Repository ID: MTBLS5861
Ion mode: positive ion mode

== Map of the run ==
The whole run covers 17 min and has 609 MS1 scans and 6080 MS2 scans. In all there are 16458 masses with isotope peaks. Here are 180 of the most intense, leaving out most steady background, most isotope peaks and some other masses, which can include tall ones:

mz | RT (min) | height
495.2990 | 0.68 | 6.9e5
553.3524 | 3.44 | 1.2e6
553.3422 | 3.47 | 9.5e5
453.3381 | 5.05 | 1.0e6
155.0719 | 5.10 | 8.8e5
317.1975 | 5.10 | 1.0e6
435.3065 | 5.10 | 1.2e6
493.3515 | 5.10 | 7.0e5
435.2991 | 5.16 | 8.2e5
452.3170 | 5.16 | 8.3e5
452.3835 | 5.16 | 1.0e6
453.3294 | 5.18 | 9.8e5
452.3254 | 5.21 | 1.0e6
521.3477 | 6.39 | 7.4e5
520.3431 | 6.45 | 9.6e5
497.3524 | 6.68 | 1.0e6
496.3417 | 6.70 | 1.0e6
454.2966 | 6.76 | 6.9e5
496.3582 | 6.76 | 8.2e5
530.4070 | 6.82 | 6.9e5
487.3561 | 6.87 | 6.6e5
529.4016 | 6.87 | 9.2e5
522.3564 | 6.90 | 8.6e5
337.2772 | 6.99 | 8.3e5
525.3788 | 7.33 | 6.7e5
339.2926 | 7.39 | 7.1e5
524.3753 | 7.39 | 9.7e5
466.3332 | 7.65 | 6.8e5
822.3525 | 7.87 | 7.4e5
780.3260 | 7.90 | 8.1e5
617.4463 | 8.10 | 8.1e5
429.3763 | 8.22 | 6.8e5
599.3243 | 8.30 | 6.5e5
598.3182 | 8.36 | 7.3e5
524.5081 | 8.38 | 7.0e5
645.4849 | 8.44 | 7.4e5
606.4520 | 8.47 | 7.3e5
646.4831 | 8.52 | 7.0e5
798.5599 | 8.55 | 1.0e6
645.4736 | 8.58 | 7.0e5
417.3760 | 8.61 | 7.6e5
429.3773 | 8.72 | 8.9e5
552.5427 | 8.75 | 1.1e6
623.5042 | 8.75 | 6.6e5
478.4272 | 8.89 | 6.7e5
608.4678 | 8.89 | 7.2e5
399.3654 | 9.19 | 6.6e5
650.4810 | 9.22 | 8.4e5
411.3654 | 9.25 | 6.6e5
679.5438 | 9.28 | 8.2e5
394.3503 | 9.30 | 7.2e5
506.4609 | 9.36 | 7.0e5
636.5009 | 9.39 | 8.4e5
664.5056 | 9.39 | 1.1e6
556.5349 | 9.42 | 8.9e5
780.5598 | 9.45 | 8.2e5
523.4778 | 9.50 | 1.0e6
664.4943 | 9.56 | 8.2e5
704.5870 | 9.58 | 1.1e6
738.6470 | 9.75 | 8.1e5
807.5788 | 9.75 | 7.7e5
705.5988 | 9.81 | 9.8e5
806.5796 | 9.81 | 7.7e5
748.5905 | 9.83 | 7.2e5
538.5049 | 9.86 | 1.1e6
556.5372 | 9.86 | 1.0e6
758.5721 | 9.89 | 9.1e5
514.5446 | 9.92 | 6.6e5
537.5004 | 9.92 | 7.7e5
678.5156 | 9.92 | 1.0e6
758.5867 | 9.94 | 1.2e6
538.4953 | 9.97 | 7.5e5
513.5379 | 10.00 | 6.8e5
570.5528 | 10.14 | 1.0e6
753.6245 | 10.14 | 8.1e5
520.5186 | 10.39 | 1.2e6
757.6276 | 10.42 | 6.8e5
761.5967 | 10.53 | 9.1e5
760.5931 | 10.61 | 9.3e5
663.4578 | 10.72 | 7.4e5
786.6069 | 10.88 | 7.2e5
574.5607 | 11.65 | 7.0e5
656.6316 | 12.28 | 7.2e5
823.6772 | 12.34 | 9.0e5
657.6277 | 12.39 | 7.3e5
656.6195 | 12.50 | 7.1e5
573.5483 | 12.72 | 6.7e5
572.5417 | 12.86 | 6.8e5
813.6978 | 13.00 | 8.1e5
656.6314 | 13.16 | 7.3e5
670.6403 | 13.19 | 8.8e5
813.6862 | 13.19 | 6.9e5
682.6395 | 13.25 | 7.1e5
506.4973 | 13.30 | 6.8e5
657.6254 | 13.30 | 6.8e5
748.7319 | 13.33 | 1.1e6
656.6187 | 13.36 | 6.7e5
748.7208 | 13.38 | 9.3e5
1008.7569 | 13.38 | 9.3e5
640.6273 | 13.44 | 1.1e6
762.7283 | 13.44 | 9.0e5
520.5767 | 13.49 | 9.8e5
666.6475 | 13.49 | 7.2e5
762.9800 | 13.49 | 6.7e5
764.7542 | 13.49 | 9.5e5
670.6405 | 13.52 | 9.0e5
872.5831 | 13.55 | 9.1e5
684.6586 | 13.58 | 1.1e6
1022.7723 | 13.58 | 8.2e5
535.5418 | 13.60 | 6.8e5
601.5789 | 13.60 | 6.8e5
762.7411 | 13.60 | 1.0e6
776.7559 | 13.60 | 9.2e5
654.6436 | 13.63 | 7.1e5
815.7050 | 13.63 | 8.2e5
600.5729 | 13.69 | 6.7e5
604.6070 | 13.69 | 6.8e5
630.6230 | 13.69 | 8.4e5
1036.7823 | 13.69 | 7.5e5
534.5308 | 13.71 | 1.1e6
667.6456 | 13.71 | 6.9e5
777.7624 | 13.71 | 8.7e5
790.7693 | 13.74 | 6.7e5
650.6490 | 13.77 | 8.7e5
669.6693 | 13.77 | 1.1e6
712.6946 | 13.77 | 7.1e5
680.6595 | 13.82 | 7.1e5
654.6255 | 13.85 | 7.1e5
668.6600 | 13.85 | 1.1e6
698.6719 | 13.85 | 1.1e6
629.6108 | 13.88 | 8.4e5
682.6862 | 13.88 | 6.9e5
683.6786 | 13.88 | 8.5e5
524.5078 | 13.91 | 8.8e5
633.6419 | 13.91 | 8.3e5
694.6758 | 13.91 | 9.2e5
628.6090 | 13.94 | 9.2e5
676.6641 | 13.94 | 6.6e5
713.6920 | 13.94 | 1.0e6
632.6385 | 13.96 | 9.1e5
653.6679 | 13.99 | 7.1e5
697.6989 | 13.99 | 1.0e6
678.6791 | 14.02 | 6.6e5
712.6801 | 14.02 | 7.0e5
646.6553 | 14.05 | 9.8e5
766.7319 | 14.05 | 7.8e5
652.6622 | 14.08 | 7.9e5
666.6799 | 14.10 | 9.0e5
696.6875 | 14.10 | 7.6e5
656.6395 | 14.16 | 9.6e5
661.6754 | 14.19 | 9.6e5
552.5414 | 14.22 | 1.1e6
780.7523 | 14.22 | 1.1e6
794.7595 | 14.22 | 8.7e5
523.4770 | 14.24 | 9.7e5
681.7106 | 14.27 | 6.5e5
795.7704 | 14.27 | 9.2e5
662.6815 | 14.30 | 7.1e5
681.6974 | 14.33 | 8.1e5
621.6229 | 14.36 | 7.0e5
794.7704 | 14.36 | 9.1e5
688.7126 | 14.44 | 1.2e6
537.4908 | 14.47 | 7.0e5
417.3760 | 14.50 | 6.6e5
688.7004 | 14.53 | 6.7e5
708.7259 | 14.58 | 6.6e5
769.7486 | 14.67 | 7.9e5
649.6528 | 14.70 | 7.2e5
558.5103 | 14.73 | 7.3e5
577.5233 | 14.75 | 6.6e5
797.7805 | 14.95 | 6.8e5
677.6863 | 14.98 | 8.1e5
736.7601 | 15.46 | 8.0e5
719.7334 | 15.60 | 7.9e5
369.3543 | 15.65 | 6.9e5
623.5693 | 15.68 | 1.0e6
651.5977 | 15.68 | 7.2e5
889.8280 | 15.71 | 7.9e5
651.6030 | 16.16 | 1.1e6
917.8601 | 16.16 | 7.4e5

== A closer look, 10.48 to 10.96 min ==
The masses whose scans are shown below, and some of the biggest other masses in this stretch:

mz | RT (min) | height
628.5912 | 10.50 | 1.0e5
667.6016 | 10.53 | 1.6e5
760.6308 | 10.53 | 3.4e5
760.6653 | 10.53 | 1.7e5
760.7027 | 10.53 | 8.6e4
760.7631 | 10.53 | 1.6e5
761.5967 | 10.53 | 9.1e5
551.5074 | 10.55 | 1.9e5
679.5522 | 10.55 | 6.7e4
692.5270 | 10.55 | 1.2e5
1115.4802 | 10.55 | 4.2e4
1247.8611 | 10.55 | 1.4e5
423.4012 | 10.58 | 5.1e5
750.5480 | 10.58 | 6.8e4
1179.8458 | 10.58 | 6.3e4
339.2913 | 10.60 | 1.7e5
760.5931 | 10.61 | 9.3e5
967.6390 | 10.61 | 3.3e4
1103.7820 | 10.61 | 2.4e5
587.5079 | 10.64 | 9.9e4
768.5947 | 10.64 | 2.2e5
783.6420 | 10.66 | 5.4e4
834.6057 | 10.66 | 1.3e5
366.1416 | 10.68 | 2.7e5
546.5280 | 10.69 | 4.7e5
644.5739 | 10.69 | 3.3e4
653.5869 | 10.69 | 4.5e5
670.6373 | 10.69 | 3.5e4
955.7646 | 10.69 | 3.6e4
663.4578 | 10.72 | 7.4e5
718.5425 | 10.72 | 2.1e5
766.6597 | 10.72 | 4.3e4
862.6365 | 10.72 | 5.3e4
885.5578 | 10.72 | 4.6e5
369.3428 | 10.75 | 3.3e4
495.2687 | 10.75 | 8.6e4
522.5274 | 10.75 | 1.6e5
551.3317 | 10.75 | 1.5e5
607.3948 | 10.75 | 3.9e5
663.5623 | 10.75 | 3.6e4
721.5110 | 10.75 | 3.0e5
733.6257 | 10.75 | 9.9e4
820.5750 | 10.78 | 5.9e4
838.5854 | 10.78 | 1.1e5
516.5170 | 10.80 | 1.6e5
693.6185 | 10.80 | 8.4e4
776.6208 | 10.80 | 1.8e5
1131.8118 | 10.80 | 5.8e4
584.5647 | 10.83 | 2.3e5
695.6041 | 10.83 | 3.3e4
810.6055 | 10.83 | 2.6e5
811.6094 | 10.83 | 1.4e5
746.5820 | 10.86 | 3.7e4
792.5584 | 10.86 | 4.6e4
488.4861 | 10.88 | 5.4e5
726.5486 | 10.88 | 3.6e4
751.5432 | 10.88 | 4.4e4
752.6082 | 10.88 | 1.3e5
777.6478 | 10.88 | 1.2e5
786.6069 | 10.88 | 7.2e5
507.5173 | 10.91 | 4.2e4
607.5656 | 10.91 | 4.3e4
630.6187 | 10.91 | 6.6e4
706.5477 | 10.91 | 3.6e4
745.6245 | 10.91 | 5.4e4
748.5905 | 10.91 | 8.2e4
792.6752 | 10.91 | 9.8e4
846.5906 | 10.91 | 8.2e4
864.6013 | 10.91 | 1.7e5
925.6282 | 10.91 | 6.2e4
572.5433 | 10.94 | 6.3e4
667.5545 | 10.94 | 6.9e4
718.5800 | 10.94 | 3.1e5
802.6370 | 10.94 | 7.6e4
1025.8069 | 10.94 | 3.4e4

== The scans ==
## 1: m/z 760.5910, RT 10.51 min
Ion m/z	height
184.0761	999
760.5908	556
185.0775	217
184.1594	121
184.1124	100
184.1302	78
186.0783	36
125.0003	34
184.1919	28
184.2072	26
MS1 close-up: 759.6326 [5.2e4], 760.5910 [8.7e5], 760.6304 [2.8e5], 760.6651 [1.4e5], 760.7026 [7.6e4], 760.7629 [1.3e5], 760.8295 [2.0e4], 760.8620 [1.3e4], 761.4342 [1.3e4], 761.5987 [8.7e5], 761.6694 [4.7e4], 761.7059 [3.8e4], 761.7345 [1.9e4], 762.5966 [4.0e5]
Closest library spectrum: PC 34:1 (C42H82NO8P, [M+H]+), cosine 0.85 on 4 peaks; too weak to name it.

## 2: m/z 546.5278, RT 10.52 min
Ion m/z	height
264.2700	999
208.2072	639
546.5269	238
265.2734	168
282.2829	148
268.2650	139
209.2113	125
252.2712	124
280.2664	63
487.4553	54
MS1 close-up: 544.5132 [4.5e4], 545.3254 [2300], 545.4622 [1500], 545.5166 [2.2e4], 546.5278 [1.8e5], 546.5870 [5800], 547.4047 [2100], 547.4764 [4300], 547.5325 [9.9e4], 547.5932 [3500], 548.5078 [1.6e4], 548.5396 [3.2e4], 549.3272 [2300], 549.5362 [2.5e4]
Fragments are those of a ceramide. Mass fits Cer 36:2;O2, C36H69NO3, as [M+H-H2O]+.

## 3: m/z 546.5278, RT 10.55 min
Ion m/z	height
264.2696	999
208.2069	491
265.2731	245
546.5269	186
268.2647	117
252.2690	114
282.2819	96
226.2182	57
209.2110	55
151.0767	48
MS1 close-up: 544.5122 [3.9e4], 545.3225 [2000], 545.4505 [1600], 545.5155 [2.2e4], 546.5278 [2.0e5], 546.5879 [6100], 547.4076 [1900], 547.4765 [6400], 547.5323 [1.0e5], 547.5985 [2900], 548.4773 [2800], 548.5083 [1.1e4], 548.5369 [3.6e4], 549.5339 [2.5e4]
Peaks explained: 282.2819 C18H36NO+, 268.2647 C17H34NO+, 264.2696 C18H34N+, 252.2690 C17H34N+, 226.2182 C14H28NO+, 208.2069 C14H26N+. Level 3: Cer 36:2;O2 | C36H69NO3 | [M+H-H2O]+. Only the total of carbons and double bonds is known.

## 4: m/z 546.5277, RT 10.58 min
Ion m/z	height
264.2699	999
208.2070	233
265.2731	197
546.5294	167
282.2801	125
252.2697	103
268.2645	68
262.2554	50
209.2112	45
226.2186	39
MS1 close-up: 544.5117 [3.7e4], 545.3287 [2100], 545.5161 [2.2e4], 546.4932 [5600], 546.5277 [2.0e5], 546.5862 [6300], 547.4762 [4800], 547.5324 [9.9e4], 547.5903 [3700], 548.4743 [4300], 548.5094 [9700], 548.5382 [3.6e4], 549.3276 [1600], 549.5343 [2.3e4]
Level 3: Cer 18:1;O2/18:1 | C36H69NO3 | [M+H-H2O]+.

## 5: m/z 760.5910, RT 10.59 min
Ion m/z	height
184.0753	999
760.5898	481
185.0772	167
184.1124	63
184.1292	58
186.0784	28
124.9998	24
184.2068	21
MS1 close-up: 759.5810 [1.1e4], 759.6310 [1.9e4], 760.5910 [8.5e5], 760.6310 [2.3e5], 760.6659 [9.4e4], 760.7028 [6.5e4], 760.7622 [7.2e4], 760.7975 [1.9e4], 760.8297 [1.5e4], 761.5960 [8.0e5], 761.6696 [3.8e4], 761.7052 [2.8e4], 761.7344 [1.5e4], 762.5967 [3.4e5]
Assigned ions: 184.1124 C13H14N+, 184.0753 C12H10NO+. Level 3: PC 34:1 | C42H82NO8P | [M+H]+. Sum composition; the individual chains are not resolved.

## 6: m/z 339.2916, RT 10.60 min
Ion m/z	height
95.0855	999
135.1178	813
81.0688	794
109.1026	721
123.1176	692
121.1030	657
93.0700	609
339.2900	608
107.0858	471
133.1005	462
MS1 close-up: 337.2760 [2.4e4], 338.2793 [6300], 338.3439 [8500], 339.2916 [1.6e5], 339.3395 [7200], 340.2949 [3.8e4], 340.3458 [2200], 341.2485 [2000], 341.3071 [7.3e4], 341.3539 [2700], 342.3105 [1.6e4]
Ion formula C21H39O3+; adduct and structure open.

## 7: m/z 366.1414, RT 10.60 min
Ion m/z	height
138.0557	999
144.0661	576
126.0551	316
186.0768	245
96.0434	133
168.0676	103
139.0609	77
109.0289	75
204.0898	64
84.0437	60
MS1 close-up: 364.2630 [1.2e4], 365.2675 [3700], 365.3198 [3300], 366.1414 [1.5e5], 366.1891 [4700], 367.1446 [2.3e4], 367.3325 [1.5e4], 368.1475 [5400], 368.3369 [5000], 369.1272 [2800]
Glycan Lacto-N-biose, CC(=O)NC1C(O)OC(CO)C(O)C1OC1OC(CO)C(O)C(O)C1O or a close isomer (C14H25NO11, [M+H-H2O]+). Likely class: Organooxygen compounds.
Possible structures for C14H25NO11 [M+H-H2O]+ (probability):
Glycan Lacto-N-biose, CC(=O)NC1C(O)OC(CO)C(O)C1OC1OC(CO)C(O)C(O)C1O: 0.20
Gal.beta.1-4GlcNAc, CC(=O)NC1C(O)OC(CO)C(OC2OC(CO)C(O)C(O)C2O)C1O: 0.07
GlcNAcbeta1-3Galbeta, CC(=O)NC1C(OC2C(O)C(O)OC(CO)C2O)OC(CO)C(O)C1O: 0.05
beta-Galp-(1->6)-GlcNAcp, CC(=O)NC1C(O)OC(COC2OC(CO)C(O)C(O)C2O)C(O)C1O: 0.04
beta-GalNAc-(1->4)-Gal, CC(=O)NC1C(OC2C(CO)OC(O)C(O)C2O)OC(CO)C(O)C1O: 0.04
other: 0.60

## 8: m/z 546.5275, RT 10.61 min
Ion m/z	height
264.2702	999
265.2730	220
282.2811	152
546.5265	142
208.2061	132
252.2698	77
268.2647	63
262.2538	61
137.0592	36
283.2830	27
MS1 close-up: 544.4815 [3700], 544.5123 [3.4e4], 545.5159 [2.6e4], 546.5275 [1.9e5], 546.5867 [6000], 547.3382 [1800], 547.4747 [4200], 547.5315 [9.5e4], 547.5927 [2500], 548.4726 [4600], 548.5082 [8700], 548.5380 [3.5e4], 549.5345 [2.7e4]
Peaks explained: 282.2811 C18H36NO+, 268.2647 C17H34NO+, 264.2702 C18H34N+, 262.2538 C18H32N+, 252.2698 C17H34N+, 208.2061 C14H26N+. ceramide; Cer 18:1;O2/18:1; C36H69NO3; [M+H-H2O]+. Double-bond positions are not determined.

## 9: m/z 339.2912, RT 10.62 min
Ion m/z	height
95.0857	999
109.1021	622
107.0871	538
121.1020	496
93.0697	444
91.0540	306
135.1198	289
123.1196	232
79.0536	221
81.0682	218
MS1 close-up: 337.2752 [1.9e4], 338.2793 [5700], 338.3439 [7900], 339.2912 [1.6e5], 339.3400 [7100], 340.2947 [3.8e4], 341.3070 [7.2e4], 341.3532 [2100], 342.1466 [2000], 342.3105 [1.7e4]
Ion formula C21H39O3+; adduct and structure open.

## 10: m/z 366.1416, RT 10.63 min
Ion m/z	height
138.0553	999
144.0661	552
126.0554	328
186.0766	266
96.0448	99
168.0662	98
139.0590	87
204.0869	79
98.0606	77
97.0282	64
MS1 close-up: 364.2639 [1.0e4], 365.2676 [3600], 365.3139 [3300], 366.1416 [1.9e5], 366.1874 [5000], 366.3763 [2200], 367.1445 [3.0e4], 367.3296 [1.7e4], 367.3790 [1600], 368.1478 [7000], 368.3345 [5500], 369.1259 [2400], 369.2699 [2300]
Fragments: 144.0661 C6H10NO3+, 138.0553 C7H8NO2+, 126.0554 C6H8NO2+. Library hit: Glycan Lacto-N-biose; C14H25NO11; [M+H-H2O]+; CC(=O)NC1C(O)OC(CO)C(O)C1OC1OC(CO)C(O)C(O)C1O. No standard was run, so an isomer is possible.

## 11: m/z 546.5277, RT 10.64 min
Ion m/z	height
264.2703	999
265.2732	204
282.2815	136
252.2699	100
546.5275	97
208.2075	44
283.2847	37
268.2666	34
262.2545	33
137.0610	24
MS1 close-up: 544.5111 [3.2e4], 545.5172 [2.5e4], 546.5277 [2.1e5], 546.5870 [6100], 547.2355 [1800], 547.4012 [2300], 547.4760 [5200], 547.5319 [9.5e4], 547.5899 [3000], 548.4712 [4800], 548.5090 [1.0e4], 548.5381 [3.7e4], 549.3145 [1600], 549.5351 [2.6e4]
Level 3: Cer 18:1;O2/18:1 | C36H69NO3 | [M+H-H2O]+. Double-bond positions are not determined.

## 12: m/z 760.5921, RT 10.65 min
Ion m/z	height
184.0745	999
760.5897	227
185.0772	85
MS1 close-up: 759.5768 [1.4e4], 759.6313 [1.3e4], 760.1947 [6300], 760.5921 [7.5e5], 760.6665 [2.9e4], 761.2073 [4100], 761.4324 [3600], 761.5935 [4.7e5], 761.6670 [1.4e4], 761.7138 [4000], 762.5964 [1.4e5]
PC 34:1, C42H82NO8P, [M+H]+; phosphatidylcholine by its class-specific fragments. Only the total of carbons and double bonds is known.

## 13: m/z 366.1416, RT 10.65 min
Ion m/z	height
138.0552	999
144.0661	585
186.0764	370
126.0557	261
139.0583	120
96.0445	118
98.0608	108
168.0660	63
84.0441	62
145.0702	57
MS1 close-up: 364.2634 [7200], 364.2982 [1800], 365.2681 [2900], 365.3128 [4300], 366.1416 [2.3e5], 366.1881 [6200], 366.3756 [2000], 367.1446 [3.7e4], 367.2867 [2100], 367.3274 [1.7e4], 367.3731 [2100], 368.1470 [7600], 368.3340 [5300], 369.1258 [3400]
Neutral formula C14H25NO11 ([M+H-H2O]+); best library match Glycan Lacto-N-biose, SMILES CC(=O)NC1C(O)OC(CO)C(O)C1OC1OC(CO)C(O)C(O)C1O. Regioisomers cannot be ruled out by MS2.

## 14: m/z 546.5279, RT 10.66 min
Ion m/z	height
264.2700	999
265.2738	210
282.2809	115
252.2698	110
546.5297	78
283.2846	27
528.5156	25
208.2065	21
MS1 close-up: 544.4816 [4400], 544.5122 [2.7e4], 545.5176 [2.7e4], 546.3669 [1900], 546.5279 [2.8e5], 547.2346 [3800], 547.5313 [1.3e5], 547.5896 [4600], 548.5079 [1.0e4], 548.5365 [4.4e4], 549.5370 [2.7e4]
Lipid: Cer 18:1;O2/18:1 (C36H69NO3, [M+H-H2O]+). Double-bond positions are not determined.

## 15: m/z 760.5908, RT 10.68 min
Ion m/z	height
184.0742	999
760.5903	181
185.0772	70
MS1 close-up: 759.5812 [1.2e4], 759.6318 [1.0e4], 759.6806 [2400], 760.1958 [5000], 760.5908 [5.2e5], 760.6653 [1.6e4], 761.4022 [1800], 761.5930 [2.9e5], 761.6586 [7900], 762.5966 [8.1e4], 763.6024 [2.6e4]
C42H83NO8P+; most likely C42H82NO8P as [M+H]+. No structure assigned.

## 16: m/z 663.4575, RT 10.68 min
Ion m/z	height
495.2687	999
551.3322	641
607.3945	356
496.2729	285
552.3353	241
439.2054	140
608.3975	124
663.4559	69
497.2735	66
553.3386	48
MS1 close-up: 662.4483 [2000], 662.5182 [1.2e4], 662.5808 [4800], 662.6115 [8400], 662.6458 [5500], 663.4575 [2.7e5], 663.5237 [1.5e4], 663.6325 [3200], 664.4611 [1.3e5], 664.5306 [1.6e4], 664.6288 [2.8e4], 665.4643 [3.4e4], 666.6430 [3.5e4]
Neutral formula C42H63O4P ([M+H]+); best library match Tris(2,4-di-tert-butylphenyl)phosphate, SMILES CC(C)(C)c1ccc(OP(=O)(Oc2ccc(C(C)(C)C)cc2C(C)(C)C)Oc2ccc(C(C)(C)C)cc2C(C)(C)C)c(C(C)(C)C)c1.

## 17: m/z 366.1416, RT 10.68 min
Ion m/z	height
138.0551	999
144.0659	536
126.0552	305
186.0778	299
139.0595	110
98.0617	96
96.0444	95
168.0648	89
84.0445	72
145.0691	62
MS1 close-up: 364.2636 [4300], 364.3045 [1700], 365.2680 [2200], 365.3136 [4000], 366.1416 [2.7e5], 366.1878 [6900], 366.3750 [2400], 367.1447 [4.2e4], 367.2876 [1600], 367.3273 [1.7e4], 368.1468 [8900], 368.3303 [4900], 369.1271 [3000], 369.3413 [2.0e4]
Assigned ions: 186.0778 C8H12NO4+, 144.0659 C6H10NO3+, 138.0551 C7H8NO2+, 126.0552 C6H8NO2+, 96.0444 C5H6NO+, 84.0445 C4H6NO+. Putatively Glycan Lacto-N-biose (C14H25NO11, [M+H-H2O]+): CC(=O)NC1C(O)OC(CO)C(O)C1OC1OC(CO)C(O)C(O)C1O Stereochemistry is not determined.

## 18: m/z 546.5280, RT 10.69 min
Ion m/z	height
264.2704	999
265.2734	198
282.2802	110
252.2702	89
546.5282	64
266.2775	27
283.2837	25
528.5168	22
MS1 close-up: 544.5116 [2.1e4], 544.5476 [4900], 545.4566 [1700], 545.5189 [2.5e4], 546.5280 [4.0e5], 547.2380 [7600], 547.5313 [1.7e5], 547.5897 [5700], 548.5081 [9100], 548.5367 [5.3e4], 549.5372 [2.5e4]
Lipid: Cer 18:1;O2/18:1 (C36H69NO3, [M+H-H2O]+).

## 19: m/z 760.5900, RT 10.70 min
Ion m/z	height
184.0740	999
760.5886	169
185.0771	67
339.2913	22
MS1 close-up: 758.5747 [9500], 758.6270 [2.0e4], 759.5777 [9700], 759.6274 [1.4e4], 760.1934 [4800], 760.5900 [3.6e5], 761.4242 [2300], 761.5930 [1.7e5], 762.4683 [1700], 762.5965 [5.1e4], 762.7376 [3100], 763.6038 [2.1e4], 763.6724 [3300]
Lipid: PC 34:1 (C42H82NO8P, [M+H]+).

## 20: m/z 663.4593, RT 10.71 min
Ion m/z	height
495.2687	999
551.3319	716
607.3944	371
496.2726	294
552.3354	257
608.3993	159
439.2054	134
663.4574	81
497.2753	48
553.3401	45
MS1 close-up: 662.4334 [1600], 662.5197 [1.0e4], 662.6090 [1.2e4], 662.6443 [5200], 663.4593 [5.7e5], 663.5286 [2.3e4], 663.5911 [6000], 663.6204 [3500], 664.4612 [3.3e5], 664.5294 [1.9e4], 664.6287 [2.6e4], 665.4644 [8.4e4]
Neutral formula C42H63O4P ([M+H]+); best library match Tris(2,4-di-tert-butylphenyl)phosphate, SMILES CC(C)(C)c1ccc(OP(=O)(Oc2ccc(C(C)(C)C)cc2C(C)(C)C)Oc2ccc(C(C)(C)C)cc2C(C)(C)C)c(C(C)(C)C)c1.

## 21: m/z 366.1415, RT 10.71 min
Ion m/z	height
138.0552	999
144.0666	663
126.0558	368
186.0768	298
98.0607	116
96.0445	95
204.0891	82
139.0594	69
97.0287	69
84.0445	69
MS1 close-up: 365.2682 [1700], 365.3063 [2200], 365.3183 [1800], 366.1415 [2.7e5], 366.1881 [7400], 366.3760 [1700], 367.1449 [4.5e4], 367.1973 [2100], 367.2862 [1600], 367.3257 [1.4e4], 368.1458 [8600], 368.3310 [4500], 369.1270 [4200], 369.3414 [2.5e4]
Glycan Lacto-N-biose, C14H25NO11, [M+H-H2O]+, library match (level 2). SMILES CC(=O)NC1C(O)OC(CO)C(O)C1OC1OC(CO)C(O)C(O)C1O A positional isomer or stereoisomer could give the same spectrum.

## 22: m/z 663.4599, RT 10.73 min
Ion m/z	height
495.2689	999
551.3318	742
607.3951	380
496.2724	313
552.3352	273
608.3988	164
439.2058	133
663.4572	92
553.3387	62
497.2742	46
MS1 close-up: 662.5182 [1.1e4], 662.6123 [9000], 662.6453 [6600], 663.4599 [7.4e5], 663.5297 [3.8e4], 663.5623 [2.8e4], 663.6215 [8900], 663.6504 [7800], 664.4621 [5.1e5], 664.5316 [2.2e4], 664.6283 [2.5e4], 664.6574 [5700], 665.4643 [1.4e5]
Assigned product ions: 551.3318 C34H48O4P+, 495.2689 C30H40O4P+. Level 2: Tris(2,4-di-tert-butylphenyl)phosphate | C42H63O4P | [M+H]+ | CC(C)(C)c1ccc(OP(=O)(Oc2ccc(C(C)(C)C)cc2C(C)(C)C)Oc2ccc(C(C)(C)C)cc2C(C)(C)C)c(C(C)(C)C)c1

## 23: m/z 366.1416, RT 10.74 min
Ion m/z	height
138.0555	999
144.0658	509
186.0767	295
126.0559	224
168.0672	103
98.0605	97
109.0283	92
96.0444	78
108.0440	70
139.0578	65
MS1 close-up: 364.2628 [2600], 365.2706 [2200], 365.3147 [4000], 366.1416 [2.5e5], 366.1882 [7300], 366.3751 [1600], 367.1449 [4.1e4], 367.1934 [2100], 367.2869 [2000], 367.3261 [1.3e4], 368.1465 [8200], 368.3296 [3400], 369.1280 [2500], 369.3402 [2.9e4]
[M+H-H2O]+ of Glycan Lacto-N-biose (C14H25NO11); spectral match. CC(=O)NC1C(O)OC(CO)C(O)C1OC1OC(CO)C(O)C(O)C1O Regioisomers cannot be ruled out by MS2.

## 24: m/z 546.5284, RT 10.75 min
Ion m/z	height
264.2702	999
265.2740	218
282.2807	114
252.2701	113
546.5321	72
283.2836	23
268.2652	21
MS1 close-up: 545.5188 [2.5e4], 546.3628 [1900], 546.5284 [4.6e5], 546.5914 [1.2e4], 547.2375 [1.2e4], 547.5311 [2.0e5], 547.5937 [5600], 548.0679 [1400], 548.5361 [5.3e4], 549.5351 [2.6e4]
Cer 18:1;O2/18:1, C36H69NO3, [M+H-H2O]+; ceramide by its class-specific fragments.

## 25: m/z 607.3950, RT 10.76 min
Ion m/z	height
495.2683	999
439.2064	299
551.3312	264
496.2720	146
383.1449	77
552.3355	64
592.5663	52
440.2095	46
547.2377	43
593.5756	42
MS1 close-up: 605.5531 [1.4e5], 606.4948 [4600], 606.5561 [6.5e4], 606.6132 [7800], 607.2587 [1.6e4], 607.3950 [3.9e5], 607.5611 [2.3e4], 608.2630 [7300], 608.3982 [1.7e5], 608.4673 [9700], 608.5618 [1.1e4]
Elutes with scan 16, which has this ion among its fragments, so it may be a piece broken off in the ion source. Without that clue: Precursor loses C4H8 to 551.3312. C38H56O4P+; most likely C38H55O4P as [M+H]+. No structure assigned.
Possible structures for C38H55O4P [M+H]+ (probability):
CC(C)(C)c1ccc(OP(=O)(Oc2ccc(C(C)(C)C)cc2C(C)(C)C)Oc2ccc(C(C)(C)C)cc2C(C)(C)C)cc1 (in silico): 0.20
other: 0.80

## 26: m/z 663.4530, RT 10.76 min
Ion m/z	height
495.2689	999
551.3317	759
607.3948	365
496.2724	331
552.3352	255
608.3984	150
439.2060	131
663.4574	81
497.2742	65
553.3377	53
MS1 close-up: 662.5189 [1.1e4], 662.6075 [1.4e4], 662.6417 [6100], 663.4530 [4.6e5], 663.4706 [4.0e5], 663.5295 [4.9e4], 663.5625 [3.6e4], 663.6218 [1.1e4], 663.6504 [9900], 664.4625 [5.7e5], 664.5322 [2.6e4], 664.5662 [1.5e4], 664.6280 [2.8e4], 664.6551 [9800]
C42H63O4P, seen as [M+H]+. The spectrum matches Tris(2,4-di-tert-butylphenyl)phosphate, CC(C)(C)c1ccc(OP(=O)(Oc2ccc(C(C)(C)C)cc2C(C)(C)C)Oc2ccc(C(C)(C)C)cc2C(C)(C)C)c(C(C)(C)C)c1 (MSI level 2).

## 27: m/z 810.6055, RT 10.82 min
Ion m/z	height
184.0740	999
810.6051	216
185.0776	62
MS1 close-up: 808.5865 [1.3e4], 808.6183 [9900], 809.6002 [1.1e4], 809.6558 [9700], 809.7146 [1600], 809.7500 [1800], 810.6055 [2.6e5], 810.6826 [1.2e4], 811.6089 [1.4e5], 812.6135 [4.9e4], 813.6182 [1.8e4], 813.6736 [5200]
Level 3: PC 38:4 | C46H84NO8P | [M+H]+.

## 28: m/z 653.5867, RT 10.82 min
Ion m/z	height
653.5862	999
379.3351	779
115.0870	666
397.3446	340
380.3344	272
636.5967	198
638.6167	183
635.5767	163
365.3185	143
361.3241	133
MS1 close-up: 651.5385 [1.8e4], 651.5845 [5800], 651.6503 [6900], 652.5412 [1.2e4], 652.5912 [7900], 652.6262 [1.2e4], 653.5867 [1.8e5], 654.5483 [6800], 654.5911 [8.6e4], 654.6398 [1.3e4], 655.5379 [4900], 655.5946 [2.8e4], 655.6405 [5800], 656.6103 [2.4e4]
Precursor loses H2O to 635.5767. C39H77N2O5+; most likely C39H76N2O5 as [M+H]+. No structure assigned.
Possible structures for C39H76N2O5 [M+H]+ (probability):
CCCCCCCCCCCCCCCC(=O)OC(CCCCCCCCCCCCCCC)CC(=O)NC(CCCN)C(=O)O: 0.29
CCCCCCCCCCCCCCCC(=O)NCCCC(NC(=O)CC(O)CCCCCCCCCCCCCCC)C(=O)O (in silico): 0.03
other: 0.68

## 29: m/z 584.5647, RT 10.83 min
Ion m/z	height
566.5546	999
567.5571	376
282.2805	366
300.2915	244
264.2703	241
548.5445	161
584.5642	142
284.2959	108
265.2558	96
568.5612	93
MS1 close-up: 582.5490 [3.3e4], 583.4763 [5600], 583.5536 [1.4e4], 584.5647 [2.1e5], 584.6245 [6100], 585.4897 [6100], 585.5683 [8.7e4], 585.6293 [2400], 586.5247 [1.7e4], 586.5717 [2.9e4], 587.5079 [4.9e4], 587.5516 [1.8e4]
Precursor loses H2O to 566.5546, 2 H2O to 548.5445. C36H74NO4+; most likely C36H73NO4 as [M+H]+. No structure assigned.

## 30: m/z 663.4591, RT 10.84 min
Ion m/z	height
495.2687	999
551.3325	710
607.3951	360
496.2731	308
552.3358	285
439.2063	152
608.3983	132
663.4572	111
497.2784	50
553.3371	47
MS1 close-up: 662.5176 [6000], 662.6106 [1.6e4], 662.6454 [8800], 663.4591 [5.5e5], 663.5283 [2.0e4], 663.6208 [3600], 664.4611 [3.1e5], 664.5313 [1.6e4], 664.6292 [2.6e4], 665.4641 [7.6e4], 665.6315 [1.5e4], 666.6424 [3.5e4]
[M+H]+ of Tris(2,4-di-tert-butylphenyl)phosphate (C42H63O4P); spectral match. C(C)(C)(C)c1ccc(OP(=O)(Oc2ccc(C(C)(C)C)cc2C(C)(C)C)Oc2ccc(C(C)(C)C)cc2C(C)(C)C)c(C(C)(C)C)c1

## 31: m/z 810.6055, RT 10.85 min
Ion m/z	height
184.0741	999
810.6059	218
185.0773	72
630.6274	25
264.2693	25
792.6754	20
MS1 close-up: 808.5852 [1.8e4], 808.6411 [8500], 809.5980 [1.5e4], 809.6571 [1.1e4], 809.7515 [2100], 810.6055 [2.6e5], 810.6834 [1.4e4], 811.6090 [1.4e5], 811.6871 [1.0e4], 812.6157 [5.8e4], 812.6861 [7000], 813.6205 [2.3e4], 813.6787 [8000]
PC 38:4, C46H84NO8P, [M+H]+; phosphatidylcholine by its class-specific fragments.

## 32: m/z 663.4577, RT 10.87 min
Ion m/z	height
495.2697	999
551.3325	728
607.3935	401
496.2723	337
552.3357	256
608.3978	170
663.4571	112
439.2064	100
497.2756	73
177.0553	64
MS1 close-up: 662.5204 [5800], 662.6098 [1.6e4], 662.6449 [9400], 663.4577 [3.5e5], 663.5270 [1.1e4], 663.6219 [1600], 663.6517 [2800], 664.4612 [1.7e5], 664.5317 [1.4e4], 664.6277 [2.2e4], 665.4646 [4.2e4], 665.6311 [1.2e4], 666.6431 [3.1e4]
Neutral losses: C4H8 (butene) to 607.3935. Putatively Tris(2,4-di-tert-butylphenyl)phosphate (C42H63O4P, [M+H]+): CC(C)(C)c1ccc(OP(=O)(Oc2ccc(C(C)(C)C)cc2C(C)(C)C)Oc2ccc(C(C)(C)C)cc2C(C)(C)C)c(C(C)(C)C)c1

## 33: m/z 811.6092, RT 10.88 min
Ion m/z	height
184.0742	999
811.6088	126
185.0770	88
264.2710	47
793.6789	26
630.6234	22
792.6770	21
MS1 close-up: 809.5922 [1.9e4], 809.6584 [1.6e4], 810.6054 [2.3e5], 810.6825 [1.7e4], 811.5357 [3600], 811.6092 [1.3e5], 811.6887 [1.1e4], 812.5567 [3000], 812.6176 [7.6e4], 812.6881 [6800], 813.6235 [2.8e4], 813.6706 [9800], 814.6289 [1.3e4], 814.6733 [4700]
[M+H]+ of PC 38:4, C46H84NO8P. The selected precursor is its M+1 isotope peak.

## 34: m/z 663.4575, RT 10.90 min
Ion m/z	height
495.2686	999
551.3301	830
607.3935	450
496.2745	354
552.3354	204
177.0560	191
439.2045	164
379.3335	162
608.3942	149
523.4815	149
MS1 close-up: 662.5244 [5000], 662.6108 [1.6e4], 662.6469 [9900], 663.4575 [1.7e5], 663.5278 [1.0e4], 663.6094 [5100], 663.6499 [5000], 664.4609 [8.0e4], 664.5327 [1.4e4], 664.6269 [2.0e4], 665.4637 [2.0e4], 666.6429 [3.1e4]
Fragments: 607.3935 C38H56O4P+, 551.3301 C34H48O4P+, 495.2686 C30H40O4P+, 439.2045 C26H32O4P+. Level 3: C42H63O4P | [M+H]+ | Tris(2,4-di-tert-butylphenyl)phosphate or isomer | CC(C)(C)c1ccc(OP(=O)(Oc2ccc(C(C)(C)C)cc2C(C)(C)C)Oc2ccc(C(C)(C)C)cc2C(C)(C)C)c(C(C)(C)C)c1

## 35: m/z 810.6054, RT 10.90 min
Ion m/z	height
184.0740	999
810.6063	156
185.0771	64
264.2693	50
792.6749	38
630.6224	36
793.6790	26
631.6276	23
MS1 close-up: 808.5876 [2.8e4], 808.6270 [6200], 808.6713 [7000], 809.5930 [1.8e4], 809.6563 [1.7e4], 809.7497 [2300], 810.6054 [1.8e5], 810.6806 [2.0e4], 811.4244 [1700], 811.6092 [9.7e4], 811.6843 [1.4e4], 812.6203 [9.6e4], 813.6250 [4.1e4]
Fragments: 264.2693 C18H34N+, 184.0740 C5H15NO4P+. [M+H]+ of PC 38:4, C46H84NO8P (rule-based lipid annotation).

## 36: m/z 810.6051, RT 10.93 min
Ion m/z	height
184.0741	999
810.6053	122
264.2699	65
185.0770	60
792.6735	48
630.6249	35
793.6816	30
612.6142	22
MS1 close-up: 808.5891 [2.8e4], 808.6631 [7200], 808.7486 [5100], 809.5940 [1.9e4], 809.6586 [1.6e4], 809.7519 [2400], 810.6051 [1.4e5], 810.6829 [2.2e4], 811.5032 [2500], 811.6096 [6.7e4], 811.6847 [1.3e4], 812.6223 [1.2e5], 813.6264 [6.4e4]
Fragments: 264.2699 C18H34N+, 184.0741 C5H15NO4P+. PC 38:4, C46H84NO8P, [M+H]+; phosphatidylcholine by its class-specific fragments.

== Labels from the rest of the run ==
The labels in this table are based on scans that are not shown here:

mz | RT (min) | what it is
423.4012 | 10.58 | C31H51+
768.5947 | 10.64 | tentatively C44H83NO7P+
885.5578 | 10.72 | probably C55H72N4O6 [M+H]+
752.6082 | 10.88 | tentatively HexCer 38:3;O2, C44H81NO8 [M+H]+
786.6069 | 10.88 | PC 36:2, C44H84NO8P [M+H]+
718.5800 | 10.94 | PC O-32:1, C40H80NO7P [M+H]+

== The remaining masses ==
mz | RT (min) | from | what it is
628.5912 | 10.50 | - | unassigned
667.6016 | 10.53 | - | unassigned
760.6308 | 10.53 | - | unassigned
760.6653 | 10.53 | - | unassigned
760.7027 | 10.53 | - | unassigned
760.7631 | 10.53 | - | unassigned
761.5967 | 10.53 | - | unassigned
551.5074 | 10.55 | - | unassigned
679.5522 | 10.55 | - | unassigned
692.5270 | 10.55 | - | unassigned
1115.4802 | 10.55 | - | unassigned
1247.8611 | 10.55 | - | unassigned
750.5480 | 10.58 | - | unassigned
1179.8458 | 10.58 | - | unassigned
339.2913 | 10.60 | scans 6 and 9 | probably C21H39O3+
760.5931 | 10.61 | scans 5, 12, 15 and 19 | PC 34:1, C42H82NO8P [M+H]+
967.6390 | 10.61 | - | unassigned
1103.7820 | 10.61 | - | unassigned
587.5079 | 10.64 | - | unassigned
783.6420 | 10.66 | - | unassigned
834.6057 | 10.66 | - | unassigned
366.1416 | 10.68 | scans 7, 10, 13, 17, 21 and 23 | Glycan Lacto-N-biose or an isomer, C14H25NO11 [M+H-H2O]+
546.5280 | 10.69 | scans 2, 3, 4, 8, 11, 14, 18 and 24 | Cer 36:2;O2, C36H69NO3 [M+H-H2O]+
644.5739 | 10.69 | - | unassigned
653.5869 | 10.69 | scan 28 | probably C39H76N2O5 [M+H]+
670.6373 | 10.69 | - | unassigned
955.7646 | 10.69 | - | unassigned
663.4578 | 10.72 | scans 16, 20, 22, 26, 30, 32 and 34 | putatively Tris(2,4-di-tert-butylphenyl)phosphate, C42H63O4P [M+H]+, usually a lab contaminant
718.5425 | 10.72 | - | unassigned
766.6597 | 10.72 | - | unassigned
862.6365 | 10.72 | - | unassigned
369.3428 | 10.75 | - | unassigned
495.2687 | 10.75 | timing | probably an in-source fragment of the molecule that gives 663.4578 (putatively Tris(2,4-di-tert-butylphenyl)phosphate), usually a lab contaminant
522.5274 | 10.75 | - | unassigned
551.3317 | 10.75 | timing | probably an in-source fragment of the molecule that gives 663.4578 (putatively Tris(2,4-di-tert-butylphenyl)phosphate), usually a lab contaminant
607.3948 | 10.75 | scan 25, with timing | C38H56O4P+, probably an in-source fragment of the molecule that gives 663.4578 (putatively Tris(2,4-di-tert-butylphenyl)phosphate), usually a lab contaminant
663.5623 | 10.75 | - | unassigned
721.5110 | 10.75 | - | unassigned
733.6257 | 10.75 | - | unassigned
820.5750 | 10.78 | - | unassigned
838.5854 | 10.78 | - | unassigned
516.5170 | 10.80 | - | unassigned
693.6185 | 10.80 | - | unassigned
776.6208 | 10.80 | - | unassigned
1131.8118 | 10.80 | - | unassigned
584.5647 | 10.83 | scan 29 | probably C36H73NO4 [M+H]+
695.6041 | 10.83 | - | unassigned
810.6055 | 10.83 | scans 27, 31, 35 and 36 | PC 38:4, C46H84NO8P [M+H]+
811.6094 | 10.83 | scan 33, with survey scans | probably an isotope peak of 810.6055
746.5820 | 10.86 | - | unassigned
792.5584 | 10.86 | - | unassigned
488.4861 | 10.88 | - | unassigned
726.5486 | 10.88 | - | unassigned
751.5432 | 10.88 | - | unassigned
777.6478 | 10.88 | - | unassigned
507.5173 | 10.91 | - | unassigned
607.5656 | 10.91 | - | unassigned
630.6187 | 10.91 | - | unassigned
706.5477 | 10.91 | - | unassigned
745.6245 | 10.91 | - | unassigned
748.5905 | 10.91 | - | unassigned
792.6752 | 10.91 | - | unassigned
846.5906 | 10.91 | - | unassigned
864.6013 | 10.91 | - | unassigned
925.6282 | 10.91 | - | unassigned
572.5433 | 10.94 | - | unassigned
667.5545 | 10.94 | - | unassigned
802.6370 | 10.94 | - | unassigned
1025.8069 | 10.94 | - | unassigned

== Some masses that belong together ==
- At 10.72 min, 4 masses probably come from one molecule, putatively Tris(2,4-di-tert-butylphenyl)phosphate (C42H63O4P), usually a lab contaminant: 663.4578 [M+H]+, 495.2687 fragment, 551.3317 fragment and 607.3948 fragment.